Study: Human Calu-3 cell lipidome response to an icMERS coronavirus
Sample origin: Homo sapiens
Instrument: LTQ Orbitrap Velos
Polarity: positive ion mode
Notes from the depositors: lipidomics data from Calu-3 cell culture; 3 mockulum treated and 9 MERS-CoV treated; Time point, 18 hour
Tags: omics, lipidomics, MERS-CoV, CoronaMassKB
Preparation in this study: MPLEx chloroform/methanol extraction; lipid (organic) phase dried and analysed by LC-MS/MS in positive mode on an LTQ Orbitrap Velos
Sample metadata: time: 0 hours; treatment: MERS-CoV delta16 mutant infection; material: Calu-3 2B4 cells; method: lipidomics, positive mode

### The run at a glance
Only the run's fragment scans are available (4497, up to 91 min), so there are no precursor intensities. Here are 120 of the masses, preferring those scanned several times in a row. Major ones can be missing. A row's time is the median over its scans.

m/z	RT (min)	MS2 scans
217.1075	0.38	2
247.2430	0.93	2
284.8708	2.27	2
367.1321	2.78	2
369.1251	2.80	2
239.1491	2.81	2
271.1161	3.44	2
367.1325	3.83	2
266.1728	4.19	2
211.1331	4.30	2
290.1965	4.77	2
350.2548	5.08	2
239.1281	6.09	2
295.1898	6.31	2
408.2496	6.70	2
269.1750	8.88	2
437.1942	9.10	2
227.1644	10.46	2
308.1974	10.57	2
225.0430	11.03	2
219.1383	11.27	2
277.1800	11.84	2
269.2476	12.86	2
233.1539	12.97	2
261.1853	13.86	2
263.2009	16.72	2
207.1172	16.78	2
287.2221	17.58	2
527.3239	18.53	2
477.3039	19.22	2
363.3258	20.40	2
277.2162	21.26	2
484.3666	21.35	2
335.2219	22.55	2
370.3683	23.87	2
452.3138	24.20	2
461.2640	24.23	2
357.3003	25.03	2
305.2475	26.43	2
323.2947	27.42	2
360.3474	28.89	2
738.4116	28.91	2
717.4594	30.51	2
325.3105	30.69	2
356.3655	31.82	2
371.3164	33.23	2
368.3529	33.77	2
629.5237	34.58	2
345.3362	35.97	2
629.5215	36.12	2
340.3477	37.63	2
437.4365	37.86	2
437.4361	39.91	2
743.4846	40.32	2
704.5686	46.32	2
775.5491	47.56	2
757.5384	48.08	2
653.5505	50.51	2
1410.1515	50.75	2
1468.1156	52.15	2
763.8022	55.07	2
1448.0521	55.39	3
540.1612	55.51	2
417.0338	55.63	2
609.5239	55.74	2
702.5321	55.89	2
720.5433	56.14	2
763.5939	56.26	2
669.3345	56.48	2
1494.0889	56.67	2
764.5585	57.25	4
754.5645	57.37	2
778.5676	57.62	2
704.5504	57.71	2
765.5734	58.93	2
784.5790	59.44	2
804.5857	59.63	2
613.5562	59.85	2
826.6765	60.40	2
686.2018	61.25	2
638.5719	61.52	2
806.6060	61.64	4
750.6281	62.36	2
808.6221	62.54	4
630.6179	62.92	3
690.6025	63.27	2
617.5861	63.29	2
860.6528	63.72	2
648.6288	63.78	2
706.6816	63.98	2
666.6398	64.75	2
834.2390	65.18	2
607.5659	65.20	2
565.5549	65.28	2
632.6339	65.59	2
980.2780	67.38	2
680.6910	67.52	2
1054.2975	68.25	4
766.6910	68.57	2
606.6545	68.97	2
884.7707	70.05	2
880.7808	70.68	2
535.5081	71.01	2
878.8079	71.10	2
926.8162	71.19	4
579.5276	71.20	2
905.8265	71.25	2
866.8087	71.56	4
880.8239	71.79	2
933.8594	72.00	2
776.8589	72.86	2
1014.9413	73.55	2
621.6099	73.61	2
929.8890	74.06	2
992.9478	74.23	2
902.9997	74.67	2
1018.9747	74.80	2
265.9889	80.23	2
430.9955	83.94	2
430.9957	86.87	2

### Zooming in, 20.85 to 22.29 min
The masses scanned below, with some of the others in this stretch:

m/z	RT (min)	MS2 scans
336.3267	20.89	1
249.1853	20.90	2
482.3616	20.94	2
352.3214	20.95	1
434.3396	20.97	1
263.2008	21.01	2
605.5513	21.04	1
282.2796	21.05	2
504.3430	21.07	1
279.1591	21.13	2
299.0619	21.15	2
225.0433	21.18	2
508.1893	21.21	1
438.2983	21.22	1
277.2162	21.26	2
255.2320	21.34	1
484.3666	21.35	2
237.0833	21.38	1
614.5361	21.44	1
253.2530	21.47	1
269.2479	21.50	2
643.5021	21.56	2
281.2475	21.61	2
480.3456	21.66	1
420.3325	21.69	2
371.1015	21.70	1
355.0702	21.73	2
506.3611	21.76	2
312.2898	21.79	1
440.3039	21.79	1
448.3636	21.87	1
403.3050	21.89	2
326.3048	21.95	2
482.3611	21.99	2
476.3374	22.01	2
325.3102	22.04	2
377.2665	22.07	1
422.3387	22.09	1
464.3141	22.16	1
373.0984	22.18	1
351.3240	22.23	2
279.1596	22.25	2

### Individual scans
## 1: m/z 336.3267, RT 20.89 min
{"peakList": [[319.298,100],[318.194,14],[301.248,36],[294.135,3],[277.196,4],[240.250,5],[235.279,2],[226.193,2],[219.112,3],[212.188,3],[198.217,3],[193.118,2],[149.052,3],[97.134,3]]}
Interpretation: Ion formula probably C22H42NO+.

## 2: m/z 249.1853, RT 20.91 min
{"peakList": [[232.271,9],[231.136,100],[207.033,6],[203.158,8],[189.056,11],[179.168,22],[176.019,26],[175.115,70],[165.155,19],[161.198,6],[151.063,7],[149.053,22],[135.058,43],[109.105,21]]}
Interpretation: Composition C16H25O2+; not identified further. This scan alone may not settle the call. Much of the strong signal is not assigned to this ion.

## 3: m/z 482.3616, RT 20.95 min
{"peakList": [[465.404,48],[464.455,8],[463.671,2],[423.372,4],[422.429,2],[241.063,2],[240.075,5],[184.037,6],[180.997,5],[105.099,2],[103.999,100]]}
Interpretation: Composition C24H53NO6P+; not identified further. This scan alone may not settle the call.

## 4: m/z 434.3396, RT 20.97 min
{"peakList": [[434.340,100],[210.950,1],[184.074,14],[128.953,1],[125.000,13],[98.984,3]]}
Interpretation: C23H49NO4P+; most likely C23H48NO4P as [M+H]+. No structure assigned. (p = 0.83).
Peak formulas, by exact mass: 98.984 = H4O4P+ | 125.000 = C2H6O4P+ | 184.074 = C5H15NO4P+ | 434.340 = C23H49NO4P+ precursor

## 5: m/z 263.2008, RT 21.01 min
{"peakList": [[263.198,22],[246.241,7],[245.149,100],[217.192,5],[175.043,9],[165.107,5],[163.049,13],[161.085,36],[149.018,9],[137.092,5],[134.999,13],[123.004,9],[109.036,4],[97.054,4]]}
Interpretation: Composition C17H27O2+; not identified further. This scan alone may not settle the call. Much of the strong signal is not assigned to this ion.

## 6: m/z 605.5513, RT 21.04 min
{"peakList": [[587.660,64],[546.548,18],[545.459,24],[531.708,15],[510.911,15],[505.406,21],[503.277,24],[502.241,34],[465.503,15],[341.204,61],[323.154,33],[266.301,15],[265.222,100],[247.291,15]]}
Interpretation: Ion formula probably C39H73O4+.

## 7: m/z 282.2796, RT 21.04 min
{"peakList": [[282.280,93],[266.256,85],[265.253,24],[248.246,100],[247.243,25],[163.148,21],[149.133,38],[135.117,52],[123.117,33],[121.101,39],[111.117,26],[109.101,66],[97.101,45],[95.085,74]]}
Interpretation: Composition C18H36NO+; not identified further. (p = 0.91).
Peak formulas, by exact mass: 95.085 = C7H11+ | 97.101 = C7H13+ | 109.101 = C8H13+ | 111.117 = C8H15+ | 121.101 = C9H13+ | 123.117 = C9H15+ | 135.117 = C10H15+ | 149.133 = C11H17+ | 247.243 = C18H31+ | 265.253 = C18H33O+ | 282.280 = C18H36NO+ precursor

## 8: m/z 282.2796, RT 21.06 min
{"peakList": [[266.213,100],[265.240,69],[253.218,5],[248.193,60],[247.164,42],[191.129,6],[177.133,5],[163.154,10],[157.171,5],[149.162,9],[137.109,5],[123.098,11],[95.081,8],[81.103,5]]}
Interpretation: Ion formula probably C18H36NO+. Much of the strong signal is not assigned to this ion.

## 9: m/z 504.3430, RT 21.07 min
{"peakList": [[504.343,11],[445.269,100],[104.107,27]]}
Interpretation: A weak lead: LPC O-16:0, C24H52NO6P, [M+Na]+. (p = 0.63).
Peak formulas, by exact mass: 104.107 = C5H14NO+ | 445.269 = C21H43NaO6P+ | 504.343 = C24H52NNaO6P+ precursor

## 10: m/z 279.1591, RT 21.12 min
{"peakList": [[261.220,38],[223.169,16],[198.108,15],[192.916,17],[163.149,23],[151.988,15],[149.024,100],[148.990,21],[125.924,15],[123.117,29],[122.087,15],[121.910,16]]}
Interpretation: C16H23O4+; most likely C16H22O4 as [M+H]+. No structure assigned. (p = 0.82). Likely class: Benzene and substituted derivatives.
Possible structures for C16H22O4 [M+H]+ (probability): Dibutyl phthalate, CCCCOC(=O)c1ccccc1C(=O)OCCCC 0.13 | Octyl hydrogen phthalate, CCCCCCCCOC(=O)c1ccccc1C(=O)O 0.05 | Diisobutyl phthalate, CC(C)COC(=O)c1ccccc1C(=O)OCC(C)C 0.04 | something else 0.78
Peak formulas, by exact mass: 123.117 = C9H15+ | 149.024 = C8H5O3+ | 163.149 = C12H19+ | 223.169 = C14H23O2+

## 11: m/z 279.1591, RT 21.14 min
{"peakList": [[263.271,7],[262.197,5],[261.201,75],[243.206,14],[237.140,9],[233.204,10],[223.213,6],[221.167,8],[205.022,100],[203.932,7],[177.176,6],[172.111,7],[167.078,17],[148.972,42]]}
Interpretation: Composition C16H23O4+; not identified further. This scan alone may not settle the call. Much of the strong signal is not assigned to this ion.

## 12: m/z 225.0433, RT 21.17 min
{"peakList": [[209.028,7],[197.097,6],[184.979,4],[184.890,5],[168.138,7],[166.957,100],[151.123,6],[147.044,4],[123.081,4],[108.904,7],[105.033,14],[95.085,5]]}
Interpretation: Not annotated.

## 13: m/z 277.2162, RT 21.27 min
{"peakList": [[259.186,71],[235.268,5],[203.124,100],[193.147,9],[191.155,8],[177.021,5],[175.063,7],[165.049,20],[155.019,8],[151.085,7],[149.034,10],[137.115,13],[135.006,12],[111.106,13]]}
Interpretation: Composition C18H29O2+; not identified further. This scan alone may not settle the call. Much of the strong signal is not assigned to this ion.

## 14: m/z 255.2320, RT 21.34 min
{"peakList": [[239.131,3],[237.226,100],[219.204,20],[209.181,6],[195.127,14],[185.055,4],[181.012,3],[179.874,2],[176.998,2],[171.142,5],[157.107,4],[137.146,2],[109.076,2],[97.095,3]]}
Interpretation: Ion formula probably C16H31O2+. Much of the strong signal is not assigned to this ion.

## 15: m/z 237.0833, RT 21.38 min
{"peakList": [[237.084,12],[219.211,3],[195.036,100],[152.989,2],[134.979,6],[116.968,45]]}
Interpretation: Reads as inorganic or metal-containing ion. (p = 0.93)

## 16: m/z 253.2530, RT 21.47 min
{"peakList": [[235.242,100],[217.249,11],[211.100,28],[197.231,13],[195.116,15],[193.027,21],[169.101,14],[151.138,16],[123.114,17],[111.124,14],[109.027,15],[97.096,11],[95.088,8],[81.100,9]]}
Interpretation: Ion formula probably C17H33O+. Much of the strong signal is not assigned to this ion.

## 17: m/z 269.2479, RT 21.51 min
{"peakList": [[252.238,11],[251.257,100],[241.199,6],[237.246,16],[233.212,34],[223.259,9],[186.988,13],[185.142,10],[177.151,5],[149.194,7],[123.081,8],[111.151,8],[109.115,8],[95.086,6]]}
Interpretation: Ion formula probably C17H33O2+. Another ion of the same compound would help confirm this. Much of the strong signal is not assigned to this ion.

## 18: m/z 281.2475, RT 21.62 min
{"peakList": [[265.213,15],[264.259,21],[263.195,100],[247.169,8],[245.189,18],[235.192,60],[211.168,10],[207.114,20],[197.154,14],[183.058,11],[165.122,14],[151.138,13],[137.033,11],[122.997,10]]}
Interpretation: Composition C18H33O2+; not identified further. This scan alone may not settle the call. Much of the strong signal is not assigned to this ion.

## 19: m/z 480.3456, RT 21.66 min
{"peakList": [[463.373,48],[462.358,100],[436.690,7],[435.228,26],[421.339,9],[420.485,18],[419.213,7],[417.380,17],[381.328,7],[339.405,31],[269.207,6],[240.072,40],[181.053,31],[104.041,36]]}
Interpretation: Composition C24H51NO6P+; not identified further. This scan alone may not settle the call.

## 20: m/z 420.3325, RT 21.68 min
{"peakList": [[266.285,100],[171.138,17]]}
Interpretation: Ion formula probably C22H46NO6+. (p = 0.65).
Peak formulas, by exact mass: 171.138 = C10H19O2+ | 266.285 = C18H36N+

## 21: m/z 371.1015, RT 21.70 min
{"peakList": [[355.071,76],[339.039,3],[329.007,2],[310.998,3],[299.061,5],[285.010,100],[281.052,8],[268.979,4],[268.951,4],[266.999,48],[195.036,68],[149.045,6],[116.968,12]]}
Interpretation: Reads as siloxane background ion. (p = 0.95)

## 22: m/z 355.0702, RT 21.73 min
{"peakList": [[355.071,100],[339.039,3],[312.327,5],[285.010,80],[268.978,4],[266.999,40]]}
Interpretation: Reads as siloxane background ion. (p = 0.95)

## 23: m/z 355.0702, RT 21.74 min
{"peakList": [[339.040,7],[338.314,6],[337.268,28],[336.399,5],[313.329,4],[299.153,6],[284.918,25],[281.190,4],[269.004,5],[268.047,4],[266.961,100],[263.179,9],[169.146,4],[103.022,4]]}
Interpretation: Reads as siloxane background ion. This scan alone may not settle the call. (p = 0.93)

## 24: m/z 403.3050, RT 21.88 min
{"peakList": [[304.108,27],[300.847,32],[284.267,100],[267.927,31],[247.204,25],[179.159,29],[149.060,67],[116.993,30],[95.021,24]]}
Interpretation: Ion formula probably C22H43O6+. This scan alone may not settle the call.

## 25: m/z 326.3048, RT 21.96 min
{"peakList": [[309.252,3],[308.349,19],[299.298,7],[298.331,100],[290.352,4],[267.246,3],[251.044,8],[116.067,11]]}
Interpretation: Ion formula probably C20H40NO2+. Much of the strong signal is not assigned to this ion.

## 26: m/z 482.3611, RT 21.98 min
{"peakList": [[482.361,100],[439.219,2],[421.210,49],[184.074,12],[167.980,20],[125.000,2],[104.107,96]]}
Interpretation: Probably LPC O-16:0, C24H52NO6P, as [M+H]+. (p = 0.77).
Peak formulas, by exact mass: 104.107 = C5H14NO+ | 184.074 = C5H15NO4P+ | 482.361 = C24H53NO6P+ precursor

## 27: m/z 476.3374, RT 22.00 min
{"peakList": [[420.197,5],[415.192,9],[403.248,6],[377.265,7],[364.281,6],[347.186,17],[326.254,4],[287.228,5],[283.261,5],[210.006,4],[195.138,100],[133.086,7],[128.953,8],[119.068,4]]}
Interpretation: Ion formula probably C28H46NO5+. This scan alone may not settle the call. (p = 0.73).
Peak formulas, by exact mass: 195.138 = C12H19O2+ | 347.186 = C20H27O5+ | 403.248 = C24H35O5+

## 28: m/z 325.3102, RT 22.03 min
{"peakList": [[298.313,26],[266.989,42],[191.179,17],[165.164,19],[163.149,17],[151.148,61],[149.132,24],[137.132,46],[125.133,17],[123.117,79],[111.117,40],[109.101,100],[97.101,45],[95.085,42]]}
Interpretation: C21H41O2+; most likely C21H40O2 as [M+H]+. No structure assigned. (p = 0.88).
Peak formulas, by exact mass: 95.085 = C7H11+ | 97.101 = C7H13+ | 109.101 = C8H13+ | 111.117 = C8H15+ | 123.117 = C9H15+ | 125.133 = C9H17+ | 137.132 = C10H17+ | 149.132 = C11H17+ | 151.148 = C11H19+ | 163.149 = C12H19+ | 165.164 = C12H21+

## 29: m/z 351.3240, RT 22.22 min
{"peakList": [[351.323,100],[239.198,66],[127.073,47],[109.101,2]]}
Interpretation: C19H39N6+; most likely C19H38N6 as [M+H]+. No structure assigned. (p = 0.80).
Possible structures for C19H38N6 [M+H]+ (probability): CC(C)(C)CC(C)(C)Nc1nc(N)nc(NC(C)(C)CC(C)(C)C)n1 (in silico) 0.18 | something else 0.82
Peak formulas, by exact mass: 239.198 = C11H23N6+ | 351.323 = C19H39N6+ precursor

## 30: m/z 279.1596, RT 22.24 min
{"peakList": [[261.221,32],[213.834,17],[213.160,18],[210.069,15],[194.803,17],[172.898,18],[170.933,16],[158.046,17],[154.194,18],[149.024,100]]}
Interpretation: C16H23O4+; most likely C16H22O4 as [M+H]+. No structure assigned.

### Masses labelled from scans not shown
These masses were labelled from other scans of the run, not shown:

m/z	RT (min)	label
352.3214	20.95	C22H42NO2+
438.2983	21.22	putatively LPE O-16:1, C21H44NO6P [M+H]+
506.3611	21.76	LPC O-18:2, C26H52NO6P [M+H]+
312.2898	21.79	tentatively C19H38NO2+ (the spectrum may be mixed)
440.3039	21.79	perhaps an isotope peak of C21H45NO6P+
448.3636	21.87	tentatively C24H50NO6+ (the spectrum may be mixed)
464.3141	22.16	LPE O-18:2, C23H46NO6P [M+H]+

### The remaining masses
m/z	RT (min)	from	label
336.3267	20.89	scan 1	tentatively C22H42NO+
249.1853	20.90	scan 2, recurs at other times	probably C16H25O2+ (the spectrum may be mixed) (perhaps background, or a peak's tail)
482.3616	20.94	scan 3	probably C24H53NO6P+
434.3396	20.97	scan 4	probably C23H48NO4P [M+H]+
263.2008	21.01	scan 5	probably C17H27O2+ (the spectrum may be mixed)
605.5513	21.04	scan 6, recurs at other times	tentatively C39H73O4+ (perhaps background, or a peak's tail)
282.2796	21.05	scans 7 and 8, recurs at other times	C18H36NO+ (perhaps background, or a peak's tail)
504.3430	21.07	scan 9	tentatively LPC O-16:0, C24H52NO6P [M+Na]+
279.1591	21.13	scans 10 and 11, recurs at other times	probably C16H22O4 [M+H]+ (perhaps background, or a peak's tail)
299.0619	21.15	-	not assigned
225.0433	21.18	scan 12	not assigned
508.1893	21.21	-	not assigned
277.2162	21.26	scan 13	probably C18H29O2+ (the spectrum may be mixed)
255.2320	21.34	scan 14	tentatively C16H31O2+ (the spectrum may be mixed)
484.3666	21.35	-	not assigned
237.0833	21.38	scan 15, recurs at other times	probably an inorganic or metal-containing ion (perhaps background, or a peak's tail)
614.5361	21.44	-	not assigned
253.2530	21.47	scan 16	tentatively C17H33O+ (the spectrum may be mixed)
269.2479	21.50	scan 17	tentatively C17H33O2+ (the spectrum may be mixed)
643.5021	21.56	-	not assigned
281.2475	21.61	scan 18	probably C18H33O2+ (the spectrum may be mixed)
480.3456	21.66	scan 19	probably C24H51NO6P+
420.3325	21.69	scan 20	tentatively C22H46NO6+
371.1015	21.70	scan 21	probably a siloxane background ion
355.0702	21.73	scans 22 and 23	probably a siloxane background ion
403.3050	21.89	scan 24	tentatively C22H43O6+
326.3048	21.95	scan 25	tentatively C20H40NO2+ (the spectrum may be mixed)
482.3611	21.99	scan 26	likely LPC O-16:0, C24H52NO6P [M+H]+
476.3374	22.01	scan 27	tentatively C28H46NO5+
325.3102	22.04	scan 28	probably C21H40O2 [M+H]+
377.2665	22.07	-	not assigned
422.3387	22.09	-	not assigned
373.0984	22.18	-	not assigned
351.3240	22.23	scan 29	probably C19H38N6 [M+H]+
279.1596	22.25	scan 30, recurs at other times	probably C16H22O4 [M+H]+ (perhaps background, or a peak's tail)